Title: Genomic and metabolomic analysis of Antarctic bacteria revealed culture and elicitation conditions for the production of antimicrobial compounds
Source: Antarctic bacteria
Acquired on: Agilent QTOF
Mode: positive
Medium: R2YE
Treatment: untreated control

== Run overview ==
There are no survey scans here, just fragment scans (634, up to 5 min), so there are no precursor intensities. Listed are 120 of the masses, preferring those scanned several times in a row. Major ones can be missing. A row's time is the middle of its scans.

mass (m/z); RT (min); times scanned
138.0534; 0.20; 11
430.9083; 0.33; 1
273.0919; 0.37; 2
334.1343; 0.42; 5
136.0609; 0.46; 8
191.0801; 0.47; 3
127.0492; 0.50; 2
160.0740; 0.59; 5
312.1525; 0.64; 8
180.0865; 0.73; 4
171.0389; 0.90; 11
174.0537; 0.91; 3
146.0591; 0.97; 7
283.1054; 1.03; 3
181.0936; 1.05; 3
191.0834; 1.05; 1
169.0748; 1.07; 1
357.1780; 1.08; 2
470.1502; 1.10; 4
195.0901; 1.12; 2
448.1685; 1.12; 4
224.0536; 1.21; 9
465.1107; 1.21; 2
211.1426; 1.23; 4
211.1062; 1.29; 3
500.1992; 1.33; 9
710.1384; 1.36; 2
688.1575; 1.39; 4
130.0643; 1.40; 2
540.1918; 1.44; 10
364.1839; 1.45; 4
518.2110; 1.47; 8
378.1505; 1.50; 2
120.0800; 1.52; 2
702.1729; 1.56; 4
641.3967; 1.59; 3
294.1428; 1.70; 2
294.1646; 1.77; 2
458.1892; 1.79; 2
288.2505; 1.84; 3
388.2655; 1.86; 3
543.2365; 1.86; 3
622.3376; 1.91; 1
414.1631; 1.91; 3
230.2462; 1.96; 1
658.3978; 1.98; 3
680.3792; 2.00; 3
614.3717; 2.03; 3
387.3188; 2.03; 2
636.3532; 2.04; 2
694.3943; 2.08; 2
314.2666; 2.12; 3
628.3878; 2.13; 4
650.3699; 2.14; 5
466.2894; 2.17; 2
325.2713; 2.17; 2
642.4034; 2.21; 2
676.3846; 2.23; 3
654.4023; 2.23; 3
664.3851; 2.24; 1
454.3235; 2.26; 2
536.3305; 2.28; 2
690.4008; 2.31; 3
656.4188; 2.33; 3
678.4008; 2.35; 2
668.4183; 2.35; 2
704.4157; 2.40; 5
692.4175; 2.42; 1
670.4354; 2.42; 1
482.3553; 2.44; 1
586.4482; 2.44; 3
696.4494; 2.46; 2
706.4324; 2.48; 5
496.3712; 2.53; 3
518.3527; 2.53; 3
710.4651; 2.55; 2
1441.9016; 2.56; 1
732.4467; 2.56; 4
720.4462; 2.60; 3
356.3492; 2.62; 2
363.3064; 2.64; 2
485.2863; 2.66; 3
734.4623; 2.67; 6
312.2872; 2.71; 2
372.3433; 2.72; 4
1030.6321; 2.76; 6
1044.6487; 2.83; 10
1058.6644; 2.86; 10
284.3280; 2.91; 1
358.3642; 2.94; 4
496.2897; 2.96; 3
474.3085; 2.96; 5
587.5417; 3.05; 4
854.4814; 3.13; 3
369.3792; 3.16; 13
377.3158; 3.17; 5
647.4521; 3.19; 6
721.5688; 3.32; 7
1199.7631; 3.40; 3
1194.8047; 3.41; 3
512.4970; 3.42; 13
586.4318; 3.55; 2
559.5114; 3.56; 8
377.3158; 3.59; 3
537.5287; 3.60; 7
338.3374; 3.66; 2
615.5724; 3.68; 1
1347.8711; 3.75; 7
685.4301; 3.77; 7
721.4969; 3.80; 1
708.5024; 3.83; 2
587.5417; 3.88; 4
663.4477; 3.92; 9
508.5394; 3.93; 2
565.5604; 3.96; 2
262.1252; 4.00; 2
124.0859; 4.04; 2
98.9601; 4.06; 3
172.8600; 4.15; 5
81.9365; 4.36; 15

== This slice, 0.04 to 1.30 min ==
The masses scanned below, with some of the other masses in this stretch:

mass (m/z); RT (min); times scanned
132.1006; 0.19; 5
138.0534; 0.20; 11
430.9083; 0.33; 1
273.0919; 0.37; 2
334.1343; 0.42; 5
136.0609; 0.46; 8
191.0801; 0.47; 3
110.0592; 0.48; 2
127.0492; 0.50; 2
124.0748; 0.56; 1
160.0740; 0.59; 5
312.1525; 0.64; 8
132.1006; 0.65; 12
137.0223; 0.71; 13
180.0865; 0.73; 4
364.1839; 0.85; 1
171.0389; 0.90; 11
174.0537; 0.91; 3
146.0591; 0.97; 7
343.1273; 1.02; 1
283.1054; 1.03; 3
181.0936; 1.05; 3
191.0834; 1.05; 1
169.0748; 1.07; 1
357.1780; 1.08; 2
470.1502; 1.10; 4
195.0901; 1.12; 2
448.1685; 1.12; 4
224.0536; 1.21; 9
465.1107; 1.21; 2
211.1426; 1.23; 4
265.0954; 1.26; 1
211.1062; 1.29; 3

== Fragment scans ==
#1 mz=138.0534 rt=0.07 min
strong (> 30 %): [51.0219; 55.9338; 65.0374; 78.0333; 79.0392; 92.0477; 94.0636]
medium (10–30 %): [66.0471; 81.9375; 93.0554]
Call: Losses from the precursor: CO2 to 94.0636, CH2O2 to 92.0477, C2H4O2 to 78.0333. Assigned product ions: 94.0636 C6H8N+, 92.0477 C6H6N+, 78.0333 C5H4N+, 65.0374 C5H5+, 51.0219 C4H3+. The ion is C7H8NO2+.

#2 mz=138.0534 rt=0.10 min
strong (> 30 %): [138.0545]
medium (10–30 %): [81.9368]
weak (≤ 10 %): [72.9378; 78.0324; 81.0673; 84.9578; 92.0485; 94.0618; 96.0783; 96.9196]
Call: Losses from the precursor: C2H4O2 to 78.0324. The ion is C7H8NO2+. A better scan would help confirm this.

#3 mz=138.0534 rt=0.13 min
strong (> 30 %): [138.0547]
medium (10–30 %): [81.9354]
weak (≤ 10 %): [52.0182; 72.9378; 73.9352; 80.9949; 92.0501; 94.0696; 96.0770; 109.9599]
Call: The ion is C7H8NO2+. A better scan would help confirm this.

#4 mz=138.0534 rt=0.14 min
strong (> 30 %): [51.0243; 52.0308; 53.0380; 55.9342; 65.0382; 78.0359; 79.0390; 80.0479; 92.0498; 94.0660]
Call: Assigned product ions: 53.0380 C4H5+, 51.0243 C4H3+. The ion is C7H8NO2+. Estimated probability 1.00. Likely class: Pyridines and derivatives.

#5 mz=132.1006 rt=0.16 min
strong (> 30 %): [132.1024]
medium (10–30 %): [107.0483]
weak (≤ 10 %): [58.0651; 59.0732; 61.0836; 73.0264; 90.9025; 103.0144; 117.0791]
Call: Losses from the precursor: C3H9N to 73.0264. The ion is C6H14NO2+. A better scan would help confirm this.

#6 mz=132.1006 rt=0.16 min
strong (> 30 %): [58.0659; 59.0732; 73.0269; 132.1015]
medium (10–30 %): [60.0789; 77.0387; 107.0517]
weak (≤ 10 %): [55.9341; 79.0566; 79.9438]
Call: Losses from the precursor: C3H9N to 73.0269. Fragment formulas: 73.0269 C3H5O2+, 58.0659 C3H8N+. Ion C6H14NO2+, likely [M+H]+ of C6H13NO2; structure open. Estimated probability 0.90.
Ranked candidates for C6H13NO2 [M+H]+:
Beta-alanine betaine, C[N+](C)(C)CCC(=O)[O-] 0.56
other 0.44

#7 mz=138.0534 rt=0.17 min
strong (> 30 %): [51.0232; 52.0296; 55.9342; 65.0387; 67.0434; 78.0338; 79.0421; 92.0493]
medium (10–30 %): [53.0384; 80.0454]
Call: Losses from the precursor: CH2O2 to 92.0493. Assigned product ions: 78.0338 C5H4N+, 65.0387 C5H5+. The ion is C7H8NO2+. Estimated probability 1.00. Likely class: Pyridines and derivatives.

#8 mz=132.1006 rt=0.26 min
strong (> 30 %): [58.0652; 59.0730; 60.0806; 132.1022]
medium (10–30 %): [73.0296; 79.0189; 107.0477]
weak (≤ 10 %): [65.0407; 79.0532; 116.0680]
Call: Fragment formulas: 73.0296 C3H5O2+, 60.0806 C3H10N+, 58.0652 C3H8N+. Ion C6H14NO2+, likely [M+H]+ of C6H13NO2; structure open. Estimated probability 0.90.
Ranked candidates for C6H13NO2 [M+H]+:
Beta-alanine betaine, C[N+](C)(C)CCC(=O)[O-] 0.55
other 0.45

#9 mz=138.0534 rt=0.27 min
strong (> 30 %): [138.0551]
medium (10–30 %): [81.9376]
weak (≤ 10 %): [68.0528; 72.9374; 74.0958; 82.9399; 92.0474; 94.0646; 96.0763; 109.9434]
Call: Losses from the precursor: CO2 to 94.0646, CH2O2 to 92.0474. The ion is C7H8NO2+. A better scan would help confirm this.

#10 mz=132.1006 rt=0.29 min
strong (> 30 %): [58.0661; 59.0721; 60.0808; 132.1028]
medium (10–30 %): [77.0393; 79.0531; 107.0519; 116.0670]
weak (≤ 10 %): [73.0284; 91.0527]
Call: Fragments: 79.0531 C6H7+, 73.0284 C3H5O2+, 60.0808 C3H10N+, 58.0661 C3H8N+. Ion C6H14NO2+, likely [M+H]+ of C6H13NO2; structure open. Estimated probability 0.89.
Ranked candidates for C6H13NO2 [M+H]+:
Beta-alanine betaine, C[N+](C)(C)CCC(=O)[O-] 0.55
other 0.45

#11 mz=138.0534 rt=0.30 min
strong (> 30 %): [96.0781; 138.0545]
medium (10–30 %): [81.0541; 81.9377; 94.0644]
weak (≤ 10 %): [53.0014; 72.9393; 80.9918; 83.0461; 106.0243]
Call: Losses from the precursor: CO2 to 94.0644. Assigned product ions: 94.0644 C6H8N+, 53.0014 C3HO+. Tentative composition C7H8NO2+. Much of the strong signal is not assigned to this ion.

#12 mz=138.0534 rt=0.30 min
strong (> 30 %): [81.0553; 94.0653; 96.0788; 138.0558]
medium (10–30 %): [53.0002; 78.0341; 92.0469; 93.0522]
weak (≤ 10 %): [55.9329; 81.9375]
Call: The ion is C7H8NO2+. A better scan would help confirm this. Much of the strong signal is not assigned to this ion.

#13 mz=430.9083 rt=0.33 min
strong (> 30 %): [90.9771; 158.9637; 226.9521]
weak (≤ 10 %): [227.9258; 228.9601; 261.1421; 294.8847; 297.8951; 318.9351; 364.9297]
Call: Reads as inorganic or metal-containing ion. Estimated probability 0.80.

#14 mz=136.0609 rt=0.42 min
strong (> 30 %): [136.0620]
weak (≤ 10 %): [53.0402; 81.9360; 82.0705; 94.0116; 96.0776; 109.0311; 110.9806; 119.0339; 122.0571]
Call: Losses from the precursor: NH3 to 119.0339. The ion is C5H6N5+. A better scan would help confirm this.

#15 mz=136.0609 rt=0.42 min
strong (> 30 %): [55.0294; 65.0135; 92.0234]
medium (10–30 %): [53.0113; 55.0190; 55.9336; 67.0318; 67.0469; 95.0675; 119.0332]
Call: The ion is C5H6N5+. A better scan would help confirm this. Estimated probability 0.97.

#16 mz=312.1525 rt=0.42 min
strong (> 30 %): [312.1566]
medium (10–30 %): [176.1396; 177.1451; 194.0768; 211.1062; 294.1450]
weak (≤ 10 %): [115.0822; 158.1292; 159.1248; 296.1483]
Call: Ion C14H22N3O5+, likely [M+H]+ of C14H21N3O5; structure open. A better scan would help confirm this. Estimated probability 0.74.
Ranked candidates for C14H21N3O5 [M+H]+:
CC(O)C(N)C(=O)NCCCNC(=O)c1cccc(O)c1O (in silico) 0.12
other 0.88

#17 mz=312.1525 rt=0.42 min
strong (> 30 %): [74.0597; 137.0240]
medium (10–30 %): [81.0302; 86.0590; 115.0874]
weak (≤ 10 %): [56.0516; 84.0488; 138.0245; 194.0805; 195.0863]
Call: Ion C14H22N3O5+, likely [M+H]+ of C14H21N3O5; structure open. A better scan would help confirm this. Estimated probability 0.73.
Ranked candidates for C14H21N3O5 [M+H]+:
CC(O)C(N)C(=O)NCCCNC(=O)c1cccc(O)c1O (in silico) 0.12
other 0.88

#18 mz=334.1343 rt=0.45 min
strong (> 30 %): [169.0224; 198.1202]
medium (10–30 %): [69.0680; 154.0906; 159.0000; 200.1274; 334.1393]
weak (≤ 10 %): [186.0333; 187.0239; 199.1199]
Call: Small ions: 169.0224 C6H5N2O4+, 69.0680 C5H9+. No confident formula. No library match.

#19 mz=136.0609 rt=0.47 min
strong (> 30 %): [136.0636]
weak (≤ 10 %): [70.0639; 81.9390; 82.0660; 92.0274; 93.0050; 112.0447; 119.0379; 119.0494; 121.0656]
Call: Small ions: 82.0660 C5H8N+, 70.0639 C4H8N+. No confident formula. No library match.

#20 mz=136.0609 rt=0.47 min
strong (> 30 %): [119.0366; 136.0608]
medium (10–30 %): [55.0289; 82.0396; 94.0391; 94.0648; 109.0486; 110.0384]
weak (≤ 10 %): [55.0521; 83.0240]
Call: Fragments: 94.0391 C4H4N3+, 82.0396 C3H4N3+. The ion is C5H6N5+.

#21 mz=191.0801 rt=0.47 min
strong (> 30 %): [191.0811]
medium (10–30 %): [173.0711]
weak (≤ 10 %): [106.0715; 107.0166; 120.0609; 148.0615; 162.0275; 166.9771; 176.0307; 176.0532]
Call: Losses from the precursor: H2O to 173.0711. The ion is C10H11N2O2+. A better scan would help confirm this.

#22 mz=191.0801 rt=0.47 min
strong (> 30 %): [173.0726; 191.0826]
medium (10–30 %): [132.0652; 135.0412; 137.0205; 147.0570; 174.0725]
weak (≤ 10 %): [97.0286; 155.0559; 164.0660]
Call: Ion C10H11N2O2+, likely [M+H]+ of C10H10N2O2; structure open.

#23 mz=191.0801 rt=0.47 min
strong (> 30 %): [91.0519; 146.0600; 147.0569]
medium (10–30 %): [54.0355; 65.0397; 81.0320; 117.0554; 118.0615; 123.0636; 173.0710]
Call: Losses from the precursor: H2O to 173.0710, CH3NO to 146.0600. Assigned ions: 146.0600 C9H8NO+, 81.0320 C5H5O+, 65.0397 C5H5+. Ion C10H11N2O2+, likely [M+H]+ of C10H10N2O2; structure open. Much of the strong signal is not assigned to this ion.

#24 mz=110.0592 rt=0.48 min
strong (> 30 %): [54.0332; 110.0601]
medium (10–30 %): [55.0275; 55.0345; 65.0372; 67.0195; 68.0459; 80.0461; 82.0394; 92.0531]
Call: Losses from the precursor: CH3NO to 65.0372. Fragments: 65.0372 C5H5+, 54.0332 C3H4N+. Ion C6H8NO+, likely [M+H]+ of C6H7NO; structure open.

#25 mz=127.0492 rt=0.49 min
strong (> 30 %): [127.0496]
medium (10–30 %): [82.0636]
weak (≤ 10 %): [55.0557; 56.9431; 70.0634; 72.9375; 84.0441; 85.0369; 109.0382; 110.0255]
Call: Losses from the precursor: H2O to 109.0382, HNCO to 84.0441. Fragment formulas: 109.0382 C5H5N2O+, 84.0441 C4H6NO+. Tentative composition C5H7N2O2+.

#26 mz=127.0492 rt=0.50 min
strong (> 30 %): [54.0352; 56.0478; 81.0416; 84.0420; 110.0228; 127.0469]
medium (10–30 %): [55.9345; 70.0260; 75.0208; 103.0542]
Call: Losses from the precursor: NH3 to 110.0228. Candidate ion formulas, none certain: C5H7N2O2+, score 0.90. Top candidate: [M+H]+ of C5H6N2O2. Under C5H7N2O2+: peaks explained: 110.0228 C5H4NO2+, 56.0478 C3H6N+, 54.0352 C3H4N+. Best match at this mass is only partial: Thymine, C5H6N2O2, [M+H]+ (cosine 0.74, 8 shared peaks).

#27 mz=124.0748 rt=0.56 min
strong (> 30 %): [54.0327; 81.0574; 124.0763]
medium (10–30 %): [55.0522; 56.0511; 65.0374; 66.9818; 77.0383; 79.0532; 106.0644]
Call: Losses from the precursor: H2O to 106.0644, CH3NO to 79.0532. Fragment formulas: 79.0532 C6H7+, 65.0374 C5H5+, 54.0327 C3H4N+. The ion is C7H10NO+.

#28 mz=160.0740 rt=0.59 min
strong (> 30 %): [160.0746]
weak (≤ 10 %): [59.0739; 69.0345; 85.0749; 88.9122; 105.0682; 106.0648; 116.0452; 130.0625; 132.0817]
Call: Losses from the precursor: CH2O to 130.0625. The ion is C10H10NO+. A better scan would help confirm this.

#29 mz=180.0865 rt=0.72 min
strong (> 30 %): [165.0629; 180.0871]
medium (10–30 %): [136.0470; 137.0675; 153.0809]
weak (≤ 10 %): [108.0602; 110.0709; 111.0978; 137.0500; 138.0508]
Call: No confident formula. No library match.

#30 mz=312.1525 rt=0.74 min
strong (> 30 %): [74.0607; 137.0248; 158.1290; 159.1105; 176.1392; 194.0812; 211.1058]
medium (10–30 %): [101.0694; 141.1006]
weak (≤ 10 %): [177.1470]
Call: Assigned ions: 194.0812 C10H12NO3+, 74.0607 C3H8NO+. Ion C14H22N3O5+, likely [M+H]+ of C14H21N3O5; structure open. Estimated probability 0.78. Likely class: Carboxylic acids and derivatives.
Ranked candidates for C14H21N3O5 [M+H]+:
CC(O)C(N)C(=O)NCCCNC(=O)c1cccc(O)c1O (in silico) 0.16
other 0.84

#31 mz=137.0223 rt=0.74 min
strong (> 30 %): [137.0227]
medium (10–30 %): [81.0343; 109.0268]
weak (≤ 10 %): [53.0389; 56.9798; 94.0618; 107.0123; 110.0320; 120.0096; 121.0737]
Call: Assigned ions: 109.0268 C6H5O2+, 81.0343 C5H5O+, 53.0389 C4H5+. The ion is C7H5O3+. Estimated probability 0.98.

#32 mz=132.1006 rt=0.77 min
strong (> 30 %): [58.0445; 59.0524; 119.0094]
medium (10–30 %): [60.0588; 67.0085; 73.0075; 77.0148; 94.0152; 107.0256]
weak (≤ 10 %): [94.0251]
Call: The ion is C6H14NO2+. A better scan would help confirm this. Much of the strong signal is not assigned to this ion.

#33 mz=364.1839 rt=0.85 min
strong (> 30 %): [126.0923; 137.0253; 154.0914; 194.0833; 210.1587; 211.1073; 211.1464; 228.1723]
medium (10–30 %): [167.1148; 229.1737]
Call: Small ions: 126.0923 C7H12NO+. No confident formula. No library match.

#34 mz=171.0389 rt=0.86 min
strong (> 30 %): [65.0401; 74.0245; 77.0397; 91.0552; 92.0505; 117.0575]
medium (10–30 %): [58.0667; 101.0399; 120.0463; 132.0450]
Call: Small ions: 74.0245 C2H4NO2+. No confident formula. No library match.

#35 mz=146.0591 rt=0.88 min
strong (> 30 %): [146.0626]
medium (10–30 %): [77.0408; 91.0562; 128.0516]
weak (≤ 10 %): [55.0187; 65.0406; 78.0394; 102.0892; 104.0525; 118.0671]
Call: Small ions: 55.0187 C3H3O+. No confident formula. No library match.

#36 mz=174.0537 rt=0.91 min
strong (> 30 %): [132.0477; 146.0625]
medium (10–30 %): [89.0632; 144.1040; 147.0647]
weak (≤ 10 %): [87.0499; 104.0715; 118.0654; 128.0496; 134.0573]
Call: Small ions: 128.0496 C9H6N+, 118.0654 C8H8N+. No confident formula. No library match.

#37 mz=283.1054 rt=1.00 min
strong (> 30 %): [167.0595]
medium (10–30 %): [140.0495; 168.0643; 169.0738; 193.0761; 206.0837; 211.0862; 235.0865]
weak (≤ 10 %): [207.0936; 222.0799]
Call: Candidate ion formulas, none certain: C16H15N2O3+, score 0.49. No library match.

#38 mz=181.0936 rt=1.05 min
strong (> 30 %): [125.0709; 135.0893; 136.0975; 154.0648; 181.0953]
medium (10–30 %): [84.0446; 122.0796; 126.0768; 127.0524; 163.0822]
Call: Losses from the precursor: H2O to 163.0822, CH2O2 to 135.0893. Small ions: 122.0796 C4H12NO3+, 84.0446 C4H6NO+. No confident formula. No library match.

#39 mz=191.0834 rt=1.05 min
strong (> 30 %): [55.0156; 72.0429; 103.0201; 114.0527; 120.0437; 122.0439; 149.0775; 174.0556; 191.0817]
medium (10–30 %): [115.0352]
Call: Small ions: 72.0429 C3H6NO+. No confident formula. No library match.

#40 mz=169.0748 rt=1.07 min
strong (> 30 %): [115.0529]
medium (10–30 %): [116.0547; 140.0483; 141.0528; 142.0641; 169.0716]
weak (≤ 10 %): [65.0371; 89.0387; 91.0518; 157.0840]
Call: Losses from the precursor: HCN to 142.0641. Assigned product ions: 142.0641 C10H8N+, 140.0483 C10H6N+, 115.0529 C9H7+. [M+H]+ of C11H8N2; best candidate, uncertain: Norharman, c1ccc2c(c1)[nH]c1cnccc12. Estimated probability 0.57. Likely class: Indoles and derivatives.
Ranked candidates for C11H8N2 [M+H]+:
Norharman, c1ccc2c(c1)[nH]c1cnccc12 0.57
5-Carboline, c1ccc2c(c1)[nH]c1ccncc12 0.05
other 0.38

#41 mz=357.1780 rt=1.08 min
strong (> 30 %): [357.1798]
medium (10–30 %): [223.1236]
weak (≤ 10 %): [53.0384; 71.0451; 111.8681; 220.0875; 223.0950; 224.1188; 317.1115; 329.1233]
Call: Candidate ion formulas, none certain: C20H25N2O4+, score 0.30. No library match.

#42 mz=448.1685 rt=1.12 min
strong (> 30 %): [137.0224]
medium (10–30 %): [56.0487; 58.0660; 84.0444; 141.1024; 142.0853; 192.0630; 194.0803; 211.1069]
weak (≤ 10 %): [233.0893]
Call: Peaks explained: 194.0803 C10H12NO3+, 142.0853 C7H12NO2+, 141.1024 C7H13N2O+, 137.0224 C7H5O3+, 58.0660 C3H8N+, 56.0487 C3H6N+. Tentative composition C21H26N3O8+. Estimated probability 0.58.
Ranked candidates for C21H25N3O8 [M+H]+:
Serratiochelin C, CC(OC(=O)c1cccc(O)c1O)C(N)C(=O)NCCCNC(=O)c1cccc(O)c1O 0.38
Serratiochelin B, CC(O)C(NC(=O)c1cccc(O)c1O)C(=O)NCCCNC(=O)c1cccc(O)c1O 0.16
other 0.46

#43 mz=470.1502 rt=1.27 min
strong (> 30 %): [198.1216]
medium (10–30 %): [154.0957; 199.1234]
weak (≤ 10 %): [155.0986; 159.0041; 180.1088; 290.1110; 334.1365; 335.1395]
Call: Ion C21H25N3NaO8+, likely [M+Na]+ of C21H25N3O8; structure open. Another ion of the same compound would help confirm this. Estimated probability 0.90.

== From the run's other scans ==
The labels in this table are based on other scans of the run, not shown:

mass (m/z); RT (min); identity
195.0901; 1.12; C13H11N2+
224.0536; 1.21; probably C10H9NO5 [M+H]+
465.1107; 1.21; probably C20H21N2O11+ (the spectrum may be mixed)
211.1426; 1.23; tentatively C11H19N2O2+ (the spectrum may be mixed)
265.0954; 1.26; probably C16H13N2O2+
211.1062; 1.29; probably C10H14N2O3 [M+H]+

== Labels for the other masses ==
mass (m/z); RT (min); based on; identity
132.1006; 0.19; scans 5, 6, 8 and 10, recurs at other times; probably C6H13NO2 [M+H]+ (perhaps background, or a peak's tail)
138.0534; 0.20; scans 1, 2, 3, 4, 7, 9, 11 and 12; probably C7H8NO2+
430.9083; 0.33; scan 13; probably an inorganic or metal-containing ion
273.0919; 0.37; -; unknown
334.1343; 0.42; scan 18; unknown
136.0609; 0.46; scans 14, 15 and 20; probably C5H6N5+
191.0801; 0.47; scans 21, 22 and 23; probably C10H10N2O2 [M+H]+
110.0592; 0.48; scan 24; probably C6H7NO [M+H]+
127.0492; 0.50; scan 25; tentatively C5H7N2O2+
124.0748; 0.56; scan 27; probably C7H10NO+
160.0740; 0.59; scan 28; probably C10H10NO+
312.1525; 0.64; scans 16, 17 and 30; probably C14H21N3O5 [M+H]+
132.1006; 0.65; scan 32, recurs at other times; probably C6H14NO2+ (the spectrum may be mixed) (perhaps background, or a peak's tail)
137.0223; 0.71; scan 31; C7H5O3+
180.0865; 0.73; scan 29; unknown
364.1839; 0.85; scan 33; unknown
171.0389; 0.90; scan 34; unknown
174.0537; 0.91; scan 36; unknown
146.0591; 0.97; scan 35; unknown
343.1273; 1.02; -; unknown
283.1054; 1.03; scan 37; unknown
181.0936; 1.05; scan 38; unknown
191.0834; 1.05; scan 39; unknown
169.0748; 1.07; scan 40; tentatively Norharman, C11H8N2 [M+H]+
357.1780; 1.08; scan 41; unknown
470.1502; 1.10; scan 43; probably C21H25N3O8 [M+Na]+
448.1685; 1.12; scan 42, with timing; probably [M+H]+ of the molecule that gives 470.1502 (C21H25N3O8)

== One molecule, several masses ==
- At 1.10 min, 2 masses probably come from one molecule, C21H25N3O8: 470.1502 [M+Na]+ and 448.1685 [M+H]+.